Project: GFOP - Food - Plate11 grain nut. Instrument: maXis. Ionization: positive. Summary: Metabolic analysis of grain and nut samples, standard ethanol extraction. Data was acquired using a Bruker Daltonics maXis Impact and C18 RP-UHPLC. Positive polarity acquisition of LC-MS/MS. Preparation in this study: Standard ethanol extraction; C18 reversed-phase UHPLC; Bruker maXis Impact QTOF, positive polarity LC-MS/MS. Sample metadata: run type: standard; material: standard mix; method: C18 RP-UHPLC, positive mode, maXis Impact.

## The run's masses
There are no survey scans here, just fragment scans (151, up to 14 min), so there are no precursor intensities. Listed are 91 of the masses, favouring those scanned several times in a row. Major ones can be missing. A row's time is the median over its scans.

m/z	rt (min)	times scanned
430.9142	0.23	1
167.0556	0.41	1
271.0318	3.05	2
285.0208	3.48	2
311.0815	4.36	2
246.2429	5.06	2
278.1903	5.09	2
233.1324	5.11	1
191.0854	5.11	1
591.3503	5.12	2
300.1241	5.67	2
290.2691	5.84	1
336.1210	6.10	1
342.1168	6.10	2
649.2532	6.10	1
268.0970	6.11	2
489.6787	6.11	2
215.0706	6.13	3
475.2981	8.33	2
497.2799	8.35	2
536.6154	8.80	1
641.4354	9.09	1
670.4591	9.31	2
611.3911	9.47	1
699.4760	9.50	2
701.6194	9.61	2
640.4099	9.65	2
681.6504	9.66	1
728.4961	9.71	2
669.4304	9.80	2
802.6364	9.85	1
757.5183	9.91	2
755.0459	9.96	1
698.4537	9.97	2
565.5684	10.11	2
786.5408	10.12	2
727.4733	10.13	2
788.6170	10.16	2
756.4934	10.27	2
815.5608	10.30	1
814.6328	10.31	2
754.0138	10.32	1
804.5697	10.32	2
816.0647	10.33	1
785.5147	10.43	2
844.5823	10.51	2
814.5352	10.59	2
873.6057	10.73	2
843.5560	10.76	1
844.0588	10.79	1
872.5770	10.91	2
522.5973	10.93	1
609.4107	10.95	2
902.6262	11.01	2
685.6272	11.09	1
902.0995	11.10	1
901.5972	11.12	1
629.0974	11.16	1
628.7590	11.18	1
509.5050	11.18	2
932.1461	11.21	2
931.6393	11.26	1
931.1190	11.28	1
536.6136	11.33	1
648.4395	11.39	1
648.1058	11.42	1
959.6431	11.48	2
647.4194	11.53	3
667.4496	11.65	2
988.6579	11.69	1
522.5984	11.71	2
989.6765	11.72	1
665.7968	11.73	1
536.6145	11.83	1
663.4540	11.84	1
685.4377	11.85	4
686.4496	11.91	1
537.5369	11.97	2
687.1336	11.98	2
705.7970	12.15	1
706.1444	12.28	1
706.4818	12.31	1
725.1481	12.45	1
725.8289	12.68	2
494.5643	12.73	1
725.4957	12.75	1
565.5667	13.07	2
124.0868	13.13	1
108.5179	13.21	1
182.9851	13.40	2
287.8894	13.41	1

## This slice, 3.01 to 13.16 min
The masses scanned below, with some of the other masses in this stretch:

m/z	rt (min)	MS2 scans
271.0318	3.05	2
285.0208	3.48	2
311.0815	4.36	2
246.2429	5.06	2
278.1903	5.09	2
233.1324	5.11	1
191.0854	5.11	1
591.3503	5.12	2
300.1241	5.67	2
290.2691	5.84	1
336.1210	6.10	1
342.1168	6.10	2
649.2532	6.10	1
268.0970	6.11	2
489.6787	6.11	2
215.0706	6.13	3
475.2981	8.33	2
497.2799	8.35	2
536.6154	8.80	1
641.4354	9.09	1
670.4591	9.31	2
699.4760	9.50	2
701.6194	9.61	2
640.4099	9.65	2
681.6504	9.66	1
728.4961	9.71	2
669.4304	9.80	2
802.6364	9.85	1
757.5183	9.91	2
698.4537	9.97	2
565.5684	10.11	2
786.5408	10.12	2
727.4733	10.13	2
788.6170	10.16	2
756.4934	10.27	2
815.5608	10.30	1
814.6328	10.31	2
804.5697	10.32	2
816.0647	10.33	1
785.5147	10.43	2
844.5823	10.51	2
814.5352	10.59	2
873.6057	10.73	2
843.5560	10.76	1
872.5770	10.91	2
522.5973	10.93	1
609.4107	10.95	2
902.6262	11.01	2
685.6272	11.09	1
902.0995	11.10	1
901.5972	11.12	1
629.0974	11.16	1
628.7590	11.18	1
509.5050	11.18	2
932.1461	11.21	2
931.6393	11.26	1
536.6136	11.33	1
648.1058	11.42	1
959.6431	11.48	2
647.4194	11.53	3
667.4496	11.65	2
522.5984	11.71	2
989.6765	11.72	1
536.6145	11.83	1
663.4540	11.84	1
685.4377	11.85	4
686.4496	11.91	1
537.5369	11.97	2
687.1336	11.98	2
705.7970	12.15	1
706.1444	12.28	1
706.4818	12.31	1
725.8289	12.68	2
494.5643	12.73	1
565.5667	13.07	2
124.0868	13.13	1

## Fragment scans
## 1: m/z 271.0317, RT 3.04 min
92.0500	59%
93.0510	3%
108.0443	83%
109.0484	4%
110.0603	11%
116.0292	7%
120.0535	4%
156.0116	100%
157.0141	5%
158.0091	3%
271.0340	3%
[M+H]+ of sulfamethizole (C9H10N4O2S2); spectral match. S(=O)(=O)(Nc1nnc(C)s1)c1ccc(N)cc1.
Peak formulas, by exact mass: 271.0340: precursor | 156.0116: C6H6NO2S+ (piece *S(=O)(=O)c1ccc(N)cc1) | 110.0603: C6H8NO+ loss of C3H3N3OS2 | 108.0443: C6H6NO+ loss of C3H5N3OS2 | 92.0500: C6H6N+ (piece *c1ccc(N)cc1)

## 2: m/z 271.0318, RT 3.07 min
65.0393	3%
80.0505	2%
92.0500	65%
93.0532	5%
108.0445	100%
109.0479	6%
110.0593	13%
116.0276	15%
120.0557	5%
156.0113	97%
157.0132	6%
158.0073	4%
Putatively sulfamethizole (C9H10N4O2S2, [M+H]+): N(c1nnc(C)s1)S(=O)(=O)c1ccc(N)cc1 Stereochemistry is not determined.
Peak formulas, by exact mass: 156.0113: C6H6NO2S+ (piece *S(=O)(=O)c1ccc(N)cc1) | 120.0557: C6H6N3+ loss of C3H5NO2S2 | 116.0276: C3H6N3S+ loss of C6H5NO2S | 110.0593: C6H8NO+ loss of C3H3N3OS2 | 108.0445: C6H6NO+ loss of C3H5N3OS2 | 92.0500: C6H6N+ (piece *c1ccc(N)cc1) | 80.0505: C5H6N+ loss of C4H5N3O2S2 | 65.0393: C5H5+

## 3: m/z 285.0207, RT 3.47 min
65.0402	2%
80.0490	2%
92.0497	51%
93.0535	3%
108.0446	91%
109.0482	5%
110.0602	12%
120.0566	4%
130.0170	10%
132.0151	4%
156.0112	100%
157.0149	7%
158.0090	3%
C10H9ClN4O2S, seen as [M+H]+. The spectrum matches Sulfachloropyridazine, Nc1ccc(S(=O)(=O)Nc2ccc(Cl)nn2)cc1 (MSI level 2).
Peak formulas, by exact mass: 156.0112: C6H6NO2S+ (piece *S(=O)(=O)c1ccc(N)cc1) | 130.0170: C4H5ClN3+ (piece *Nc1ccc(Cl)nn1) | 120.0566: C6H6N3+ loss of C4H4ClNO2S | 110.0602: C6H8NO+ loss of C4H2ClN3OS | 108.0446: C6H6NO+ loss of C4H4ClN3OS | 92.0497: C6H6N+ (piece *c1ccc(N)cc1) | 80.0490: C5H6N+

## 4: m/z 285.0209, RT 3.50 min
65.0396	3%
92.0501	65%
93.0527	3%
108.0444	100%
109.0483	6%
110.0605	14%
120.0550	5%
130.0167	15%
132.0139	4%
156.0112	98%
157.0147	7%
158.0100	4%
Sulfachloropyridazine, C10H9ClN4O2S, [M+H]+, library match (level 2). SMILES c1cc(S(=O)(=O)Nc2ccc(Cl)nn2)ccc1N.
Peak formulas, by exact mass: 156.0112: C6H6NO2S+ (piece *S(=O)(=O)c1ccc(N)cc1) | 130.0167: C4H5ClN3+ (piece *Nc1ccc(Cl)nn1) | 120.0550: C6H6N3+ loss of C4H4ClNO2S | 110.0605: C6H8NO+ loss of C4H2ClN3OS | 108.0444: C6H6NO+ loss of C4H4ClN3OS | 92.0501: C6H6N+ (piece *c1ccc(N)cc1)

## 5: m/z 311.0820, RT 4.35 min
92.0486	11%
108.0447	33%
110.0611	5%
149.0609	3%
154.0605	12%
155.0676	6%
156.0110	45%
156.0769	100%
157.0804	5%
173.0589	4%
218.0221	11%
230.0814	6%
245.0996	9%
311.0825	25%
[M+H]+ of Sulfadimethoxine (C12H14N4O4S); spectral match. COc1cc(NS(=O)(=O)c2ccc(N)cc2)nc(OC)n1 Ambiguous: Sulfadoxine (COc1ncnc(NS(=O)(=O)c2ccc(N)cc2)c1OC) fits too.
Peak formulas, by exact mass: 311.0825: precursor | 218.0221: C6H8N3O4S+ loss of C6H7N | 156.0769: C6H10N3O2+ loss of C6H5NO2S | 156.0110: C6H6NO2S+ loss of C6H9N3O2 | 154.0605: C6H8N3O2+ loss of C6H7NO2S | 110.0611: C6H8NO+ | 108.0447: C6H6NO+ | 92.0486: C6H6N+

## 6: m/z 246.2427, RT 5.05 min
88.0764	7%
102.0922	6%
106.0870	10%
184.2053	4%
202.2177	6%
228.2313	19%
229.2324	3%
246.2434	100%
Composition C14H32NO2+; not identified further. Estimated probability 1.00.
Peak formulas, by exact mass: 246.2434: precursor | 228.2313: C14H30NO+ loss of H2O | 184.2053: C12H26N+ loss of C2H6O2

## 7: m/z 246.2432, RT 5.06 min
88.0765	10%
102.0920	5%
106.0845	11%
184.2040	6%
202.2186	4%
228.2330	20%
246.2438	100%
Composition C14H32NO2+; not identified further. Estimated probability 1.00.
Peak formulas, by exact mass: 246.2438: precursor | 228.2330: C14H30NO+ loss of H2O

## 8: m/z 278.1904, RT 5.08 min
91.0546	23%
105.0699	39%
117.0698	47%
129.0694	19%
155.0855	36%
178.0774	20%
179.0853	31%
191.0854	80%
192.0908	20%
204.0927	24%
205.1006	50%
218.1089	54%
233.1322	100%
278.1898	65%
Composition C20H24N+; not identified further. Estimated probability 1.00. Class: Dibenzocycloheptenes.
Peak formulas, by exact mass: 278.1898: precursor | 233.1322: C18H17+ loss of C2H7N | 218.1089: C17H14+• | 205.1006: C16H13+ loss of C4H11N | 204.0927: C16H12+• | 191.0854: C15H11+ loss of C5H13N | 179.0853: C14H11+ loss of C6H13N | 178.0774: C14H10+• | 155.0855: C12H11+ loss of C8H13N | 129.0694: C10H9+ loss of C10H15N | 117.0698: C9H9+ loss of C11H15N | 105.0699: C8H9+ loss of C12H15N | 91.0546: C7H7+ loss of C13H17N

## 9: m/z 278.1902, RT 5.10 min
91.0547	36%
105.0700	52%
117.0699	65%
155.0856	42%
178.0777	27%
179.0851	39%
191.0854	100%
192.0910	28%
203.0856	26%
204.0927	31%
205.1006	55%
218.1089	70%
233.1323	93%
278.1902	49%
Composition C20H24N+; not identified further. Estimated probability 1.00. Class: Dibenzocycloheptenes.
Peak formulas, by exact mass: 278.1902: precursor | 233.1323: C18H17+ loss of C2H7N | 218.1089: C17H14+• | 205.1006: C16H13+ loss of C4H11N | 204.0927: C16H12+• | 191.0854: C15H11+ loss of C5H13N | 179.0851: C14H11+ loss of C6H13N | 178.0777: C14H10+• | 155.0856: C12H11+ loss of C8H13N | 117.0699: C9H9+ loss of C11H15N | 105.0700: C8H9+ loss of C12H15N | 91.0547: C7H7+ loss of C13H17N

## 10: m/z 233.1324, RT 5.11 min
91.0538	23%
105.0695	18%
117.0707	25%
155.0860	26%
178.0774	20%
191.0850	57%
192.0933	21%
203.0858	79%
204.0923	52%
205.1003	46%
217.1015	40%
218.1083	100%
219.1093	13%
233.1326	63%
Composition C18H17+; not identified further. Estimated probability 1.00. Class: Dibenzocycloheptenes.
Peak formulas, by exact mass: 233.1326: precursor | 218.1083: C17H14+• | 217.1015: C17H13+ loss of CH4 | 203.0858: C16H11+ loss of C2H6 | 192.0933: C15H12+• | 191.0850: C15H11+ loss of C3H6 | 178.0774: C14H10+• | 155.0860: C12H11+ loss of C6H6 | 117.0707: C9H9+ loss of C9H8 | 105.0695: C8H9+ loss of C10H8 | 91.0538: C7H7+ loss of C11H10

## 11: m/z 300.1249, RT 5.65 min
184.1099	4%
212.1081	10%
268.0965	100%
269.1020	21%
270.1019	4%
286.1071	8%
C17H18NO4+; most likely C17H17NO4 as [M+H]+. No structure assigned. Estimated probability 1.00. Class: Coumarins and derivatives.
Peak formulas, by exact mass: 286.1071: C16H16NO4+ loss of CH2 | 268.0965: C16H14NO3+ loss of CH4O | 212.1081: C14H14NO+ loss of C3H4O3
Ranked candidates for C17H17NO4 [M+H]+: 20% COC(=O)c1cc2cc3c4c(c2oc1=O)CCCN4CCC3 (in silico) | 80% not listed

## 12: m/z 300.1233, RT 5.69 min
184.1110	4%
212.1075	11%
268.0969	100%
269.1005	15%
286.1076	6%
C17H18NO4+; most likely C17H17NO4 as [M+H]+. No structure assigned. Estimated probability 1.00.
Peak formulas, by exact mass: 286.1076: C16H16NO4+ loss of CH2 | 268.0969: C16H14NO3+ loss of CH4O | 212.1075: C14H14NO+ loss of C3H4O3
Ranked candidates for C17H17NO4 [M+H]+: 20% COC(=O)c1cc2cc3c4c(c2oc1=O)CCCN4CCC3 (in silico) | 80% not listed

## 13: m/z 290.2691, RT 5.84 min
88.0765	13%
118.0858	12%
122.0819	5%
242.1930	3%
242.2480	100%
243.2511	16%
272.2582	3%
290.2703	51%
Composition C16H36NO3+; not identified further. Estimated probability 0.99.
Peak formulas, by exact mass: 290.2703: precursor | 242.2480: C15H32NO+ loss of CH4O2 | 122.0819: C4H12NO3+ loss of C12H24 | 118.0858: C5H12NO2+ loss of C11H24O | 88.0765: C4H10NO+

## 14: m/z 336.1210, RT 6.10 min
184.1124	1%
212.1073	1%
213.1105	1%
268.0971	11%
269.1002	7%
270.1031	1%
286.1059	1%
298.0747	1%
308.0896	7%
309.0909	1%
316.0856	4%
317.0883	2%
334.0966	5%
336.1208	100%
Likely Coumarin 314, CCOC(=O)c1cc2cc3c4c(c2oc1=O)CCCN4CCC3 (C18H19NO4, [M+Na]+). Another ion of the same compound would help confirm this. Estimated probability 0.84.
Peak formulas, by exact mass: 336.1208: precursor | 308.0896: C16H15NNaO4+ loss of C2H4 | 286.1059: C14H17NNaO4+ loss of C4H2 | 268.0971: C16H14NO3+ (piece *C(=O)c1cc2cc3c4c(c2oc1=O)CCCN4CCC3) | 212.1073: C14H14NO+ loss of C4H5NaO3 | 184.1124: C13H14N+ loss of C5H5NaO4

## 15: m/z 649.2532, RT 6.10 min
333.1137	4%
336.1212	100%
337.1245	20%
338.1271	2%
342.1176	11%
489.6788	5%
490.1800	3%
Elutes with scan 14, and together they fit one molecule, C18H19NO4, as [M+Na]+ there and [2M+Na]+ here. So this ion is probably C36H38N2NaO8+.
Peak formulas, by exact mass: 336.1212: C18H19NNaO4+

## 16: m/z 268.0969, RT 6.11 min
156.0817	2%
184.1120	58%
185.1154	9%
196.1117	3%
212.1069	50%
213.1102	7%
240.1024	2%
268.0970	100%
Composition C16H14NO3+; not identified further. Estimated probability 0.99. Class: Coumarins and derivatives.
Peak formulas, by exact mass: 268.0970: precursor | 212.1069: C14H14NO+ loss of C2O2 | 196.1117: C14H14N+ loss of C2O3 | 184.1120: C13H14N+ loss of C3O3

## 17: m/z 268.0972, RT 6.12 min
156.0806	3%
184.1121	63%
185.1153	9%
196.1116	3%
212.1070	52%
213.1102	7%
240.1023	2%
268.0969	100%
Composition C16H14NO3+; not identified further. Estimated probability 0.99.
Peak formulas, by exact mass: 268.0969: precursor | 212.1070: C14H14NO+ loss of C2O2 | 196.1116: C14H14N+ loss of C2O3 | 184.1121: C13H14N+ loss of C3O3 | 156.0806: C11H10N+ loss of C5H4O3

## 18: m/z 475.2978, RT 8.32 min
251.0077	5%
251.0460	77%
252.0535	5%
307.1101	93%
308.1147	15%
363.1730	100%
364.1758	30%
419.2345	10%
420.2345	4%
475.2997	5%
C28H44O4P+; most likely C28H43O4P as [M+H]+. No structure assigned. Estimated probability 0.90.
Peak formulas, by exact mass: 475.2997: precursor | 419.2345: C24H36O4P+ loss of C4H8 | 363.1730: C20H28O4P+ loss of C8H16 | 307.1101: C16H20O4P+ loss of C12H24 | 251.0460: C12H12O4P+

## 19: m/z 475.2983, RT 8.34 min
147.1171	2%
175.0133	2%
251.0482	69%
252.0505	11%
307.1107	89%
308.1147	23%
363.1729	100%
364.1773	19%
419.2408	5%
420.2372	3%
C28H44O4P+; most likely C28H43O4P as [M+H]+. No structure assigned. Estimated probability 0.90.
Peak formulas, by exact mass: 363.1729: C20H28O4P+ loss of C8H16 | 307.1107: C16H20O4P+ loss of C12H24

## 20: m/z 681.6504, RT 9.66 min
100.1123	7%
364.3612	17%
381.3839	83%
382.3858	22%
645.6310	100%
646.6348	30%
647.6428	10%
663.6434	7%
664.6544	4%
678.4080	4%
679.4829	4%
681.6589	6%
[M+H]+ of C42H84N2O4; a weak lead is CCCCCCC(O)CCCCCCCCCCC(=O)NCCCCCCNC(=O)CCCCCCCCCCC(O)CCCCCC or something close to it. Estimated probability 0.51.
Peak formulas, by exact mass: 681.6589: precursor | 663.6434: C42H83N2O3+ loss of H2O | 645.6310: C42H81N2O2+ loss of 2 H2O | 381.3839: C24H49N2O+ | 100.1123: C6H14N+

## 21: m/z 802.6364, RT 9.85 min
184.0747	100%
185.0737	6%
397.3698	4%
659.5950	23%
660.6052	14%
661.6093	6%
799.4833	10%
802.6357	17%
PC 37:1, C45H88NO8P, [M+H]+; phosphatidylcholine by its class-specific fragments. Only the total of carbons and double bonds is known.
Peak formulas, by exact mass: 802.6357: precursor | 660.6052: C39H83NO4P+ loss of C6H6O4 | 659.5950: C43H79O4+

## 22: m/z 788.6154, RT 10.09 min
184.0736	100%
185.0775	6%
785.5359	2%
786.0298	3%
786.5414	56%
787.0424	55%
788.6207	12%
Level 3: PC 36:1 | C44H86NO8P | [M+H]+.
Peak formulas, by exact mass: 788.6207: precursor | 184.0736: C5H15NO4P+

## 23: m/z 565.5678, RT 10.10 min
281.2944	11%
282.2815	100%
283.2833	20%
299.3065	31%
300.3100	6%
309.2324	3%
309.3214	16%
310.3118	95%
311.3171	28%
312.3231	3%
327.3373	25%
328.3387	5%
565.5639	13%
Composition C36H73N2O2+; not identified further.

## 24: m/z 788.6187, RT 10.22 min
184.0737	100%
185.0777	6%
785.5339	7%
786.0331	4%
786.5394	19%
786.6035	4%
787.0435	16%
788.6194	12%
Level 3: PC 36:1 | C44H86NO8P | [M+H]+.
Peak formulas, by exact mass: 788.6194: precursor | 184.0737: C5H15NO4P+

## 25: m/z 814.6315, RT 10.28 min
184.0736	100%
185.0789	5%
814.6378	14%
phosphatidylcholine; PC 38:2; C46H88NO8P; [M+H]+. Sum composition; the individual chains are not resolved.
Peak formulas, by exact mass: 814.6378: precursor | 184.0736: C5H15NO4P+

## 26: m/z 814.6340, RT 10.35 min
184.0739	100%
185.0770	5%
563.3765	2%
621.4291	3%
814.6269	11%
[M+H]+ of PC 38:2, C46H88NO8P (rule-based lipid annotation). Only the total of carbons and double bonds is known.
Peak formulas, by exact mass: 814.6269: precursor | 184.0739: C5H15NO4P+

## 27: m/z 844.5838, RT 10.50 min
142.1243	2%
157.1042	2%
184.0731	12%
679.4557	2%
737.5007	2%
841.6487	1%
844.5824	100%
Precursor ion composition C49H83NO8P+; no structure assigned.
Peak formulas, by exact mass: 844.5824: precursor | 184.0731: C5H15NO4P+

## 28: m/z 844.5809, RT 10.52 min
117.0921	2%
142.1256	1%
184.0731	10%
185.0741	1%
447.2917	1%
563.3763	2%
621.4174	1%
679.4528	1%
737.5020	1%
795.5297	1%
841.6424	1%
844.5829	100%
The ion is best explained as C49H83NO8P+.
Peak formulas, by exact mass: 844.5829: precursor | 795.5297: C48H76O7P+ | 563.3763: C32H54NO5P+• | 184.0731: C5H15NO4P+

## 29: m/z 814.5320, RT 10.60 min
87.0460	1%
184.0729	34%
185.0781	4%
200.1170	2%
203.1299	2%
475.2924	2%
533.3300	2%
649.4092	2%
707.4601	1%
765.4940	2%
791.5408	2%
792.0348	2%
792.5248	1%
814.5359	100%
Best ion formula, uncertain: C45H78NNaO8P+. Another ion of the same compound would help confirm this. Estimated probability 0.55.

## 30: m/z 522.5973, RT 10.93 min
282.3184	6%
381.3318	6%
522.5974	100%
Composition C36H76N+; not identified further. This scan alone may not settle the call.

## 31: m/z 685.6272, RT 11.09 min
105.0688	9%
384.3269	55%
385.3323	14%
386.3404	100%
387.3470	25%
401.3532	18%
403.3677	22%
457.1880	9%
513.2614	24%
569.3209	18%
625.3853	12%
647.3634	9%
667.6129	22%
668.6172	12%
Candidate ion formulas, none certain: C44H81N2O3+, score 0.28.

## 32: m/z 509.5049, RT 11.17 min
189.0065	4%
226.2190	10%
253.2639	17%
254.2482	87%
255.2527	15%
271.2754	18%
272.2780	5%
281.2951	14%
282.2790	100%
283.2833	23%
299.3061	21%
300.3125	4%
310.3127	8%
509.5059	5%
[M+H]+ of C32H64N2O2; a weak lead is N-[2-(tetradecanoylamino)ethyl]hexadecanamide, CCCCCCCCCCCCCCCC(=O)NCCNC(=O)CCCCCCCCCCCCC or something close to it. Estimated probability 0.50. Class: Fatty Acyls.
Peak formulas, by exact mass: 509.5059: precursor | 299.3061: C18H39N2O+ | 282.2790: C18H36NO+ | 281.2951: C18H37N2+ | 271.2754: C16H35N2O+ | 254.2482: C16H32NO+ | 253.2639: C16H33N2+

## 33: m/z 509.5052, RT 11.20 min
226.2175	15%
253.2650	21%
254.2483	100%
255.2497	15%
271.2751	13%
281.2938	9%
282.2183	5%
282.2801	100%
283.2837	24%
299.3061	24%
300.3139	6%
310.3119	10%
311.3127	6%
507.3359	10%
C32H65N2O2+; most likely C32H64N2O2 as [M+H]+. No structure assigned. Estimated probability 0.95. Class: Fatty Acyls.
Peak formulas, by exact mass: 310.3119: C20H40NO+ loss of C12H25NO | 299.3061: C18H39N2O+ | 282.2801: C18H36NO+ | 271.2751: C16H35N2O+ | 254.2483: C16H32NO+ | 253.2650: C16H33N2+ | 226.2175: C14H28NO+
Ranked candidates for C32H64N2O2 [M+H]+: 50% N-[2-(tetradecanoylamino)ethyl]hexadecanamide, CCCCCCCCCCCCCCCC(=O)NCCNC(=O)CCCCCCCCCCCCC | 50% not listed

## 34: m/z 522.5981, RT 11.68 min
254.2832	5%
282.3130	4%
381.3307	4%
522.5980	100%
Composition C36H76N+; not identified further. This scan alone may not settle the call.

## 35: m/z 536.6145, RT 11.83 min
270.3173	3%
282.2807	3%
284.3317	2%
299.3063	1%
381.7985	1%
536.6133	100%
Best ion formula, uncertain: C37H78N+.

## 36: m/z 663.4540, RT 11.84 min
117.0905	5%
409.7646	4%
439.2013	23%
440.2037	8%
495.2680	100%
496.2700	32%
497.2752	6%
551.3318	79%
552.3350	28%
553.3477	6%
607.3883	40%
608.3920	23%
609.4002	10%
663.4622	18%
Neutral formula C42H63O4P ([M+H]+); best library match Tris(2,4-di-tert-butylphenyl)phosphate, SMILES CC(C)(C)c1ccc(OP(=O)(Oc2ccc(C(C)(C)C)cc2C(C)(C)C)Oc2ccc(C(C)(C)C)cc2C(C)(C)C)c(C(C)(C)C)c1.
Peak formulas, by exact mass: 495.2680: C30H40O4P+ loss of C12H24

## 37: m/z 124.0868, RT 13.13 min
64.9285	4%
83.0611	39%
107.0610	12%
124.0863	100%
Composition C6H10N3+; not identified further. Estimated probability 1.00.
Peak formulas, by exact mass: 124.0863: precursor | 107.0610: C6H7N2+ loss of NH3 | 83.0611: C4H7N2+ loss of C2H3N

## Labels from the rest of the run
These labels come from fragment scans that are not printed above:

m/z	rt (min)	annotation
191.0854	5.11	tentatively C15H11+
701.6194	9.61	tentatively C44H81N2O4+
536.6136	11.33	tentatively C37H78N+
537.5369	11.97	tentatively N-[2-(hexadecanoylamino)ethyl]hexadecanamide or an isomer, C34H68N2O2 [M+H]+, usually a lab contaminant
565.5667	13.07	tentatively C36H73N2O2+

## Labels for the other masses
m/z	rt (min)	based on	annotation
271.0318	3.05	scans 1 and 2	putatively sulfamethizole, C9H10N4O2S2 [M+H]+, often an added standard
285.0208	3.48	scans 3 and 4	putatively Sulfachloropyridazine, C10H9ClN4O2S [M+H]+, often an added standard
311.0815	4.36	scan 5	putatively Sulfadimethoxine or an isomer, C12H14N4O4S [M+H]+, often an added standard
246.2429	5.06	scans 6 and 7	C14H32NO2+
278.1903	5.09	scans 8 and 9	C20H24N+
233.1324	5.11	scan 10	C18H17+
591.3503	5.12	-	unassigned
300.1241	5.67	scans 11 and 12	probably C17H17NO4 [M+H]+
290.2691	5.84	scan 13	C16H36NO3+
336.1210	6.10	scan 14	likely Coumarin 314, C18H19NO4 [M+Na]+, usually a lab contaminant
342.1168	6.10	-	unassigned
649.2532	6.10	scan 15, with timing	probably [2M+Na]+ of the molecule that gives 336.1210 (likely Coumarin 314), usually a lab contaminant
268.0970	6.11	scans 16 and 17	C16H14NO3+
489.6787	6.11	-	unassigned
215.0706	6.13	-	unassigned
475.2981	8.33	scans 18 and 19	probably C28H43O4P [M+H]+
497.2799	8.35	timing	probably [M+Na]+ of the molecule that gives 475.2981 (C28H43O4P)
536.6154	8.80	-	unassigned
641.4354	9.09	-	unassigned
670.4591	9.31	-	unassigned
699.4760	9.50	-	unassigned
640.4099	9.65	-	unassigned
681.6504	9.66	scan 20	tentatively CCCCCCC(O)CCCCCCCCCCC(=O)NCCCCCCNC(=O)CCCCCCCCCCC(O)CCCCCC or an isomer, C42H84N2O4 [M+H]+, usually a lab contaminant
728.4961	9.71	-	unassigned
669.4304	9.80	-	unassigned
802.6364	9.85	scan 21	PC 37:1, C45H88NO8P [M+H]+
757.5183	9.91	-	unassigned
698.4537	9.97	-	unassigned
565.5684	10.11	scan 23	probably C36H73N2O2+
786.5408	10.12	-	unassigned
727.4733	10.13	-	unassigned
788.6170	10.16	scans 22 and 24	PC 36:1, C44H86NO8P [M+H]+
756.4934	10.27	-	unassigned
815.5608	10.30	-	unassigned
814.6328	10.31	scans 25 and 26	PC 38:2, C46H88NO8P [M+H]+
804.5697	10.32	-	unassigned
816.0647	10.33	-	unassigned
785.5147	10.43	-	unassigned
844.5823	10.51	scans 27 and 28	C49H83NO8P+
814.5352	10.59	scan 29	tentatively C45H78NNaO8P+
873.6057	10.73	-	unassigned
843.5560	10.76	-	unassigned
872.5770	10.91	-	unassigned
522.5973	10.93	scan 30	probably C36H76N+
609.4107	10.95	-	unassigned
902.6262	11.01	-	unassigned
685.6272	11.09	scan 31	unassigned
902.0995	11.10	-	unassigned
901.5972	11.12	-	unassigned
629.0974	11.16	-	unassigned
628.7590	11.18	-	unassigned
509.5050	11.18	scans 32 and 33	tentatively N-[2-(tetradecanoylamino)ethyl]hexadecanamide or an isomer, C32H64N2O2 [M+H]+, usually a lab contaminant
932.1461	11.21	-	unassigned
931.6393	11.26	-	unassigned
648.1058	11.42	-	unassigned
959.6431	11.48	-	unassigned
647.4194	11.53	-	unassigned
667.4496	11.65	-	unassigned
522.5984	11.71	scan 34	probably C36H76N+
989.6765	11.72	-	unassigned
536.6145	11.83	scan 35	tentatively C37H78N+
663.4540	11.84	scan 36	putatively Tris(2,4-di-tert-butylphenyl)phosphate, C42H63O4P [M+H]+, usually a lab contaminant
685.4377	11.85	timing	probably [M+Na]+ of the molecule that gives 663.4540 (putatively Tris(2,4-di-tert-butylphenyl)phosphate), usually a lab contaminant
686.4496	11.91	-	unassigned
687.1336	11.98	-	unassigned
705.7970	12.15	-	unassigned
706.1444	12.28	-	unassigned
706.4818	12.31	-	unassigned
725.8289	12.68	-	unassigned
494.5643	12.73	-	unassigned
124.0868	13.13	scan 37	C6H10N3+

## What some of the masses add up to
- At 6.10 min, 2 masses probably come from one molecule, likely Coumarin 314 (C18H19NO4), usually a lab contaminant: 336.1210 [M+Na]+ and 649.2532 [2M+Na]+.
- At 8.33 min, 2 masses probably come from one molecule, C28H43O4P: 475.2981 [M+H]+ and 497.2799 [M+Na]+.
- At 11.84 min, 2 masses probably come from one molecule, putatively Tris(2,4-di-tert-butylphenyl)phosphate (C42H63O4P), usually a lab contaminant: 663.4540 [M+H]+ and 685.4377 [M+Na]+.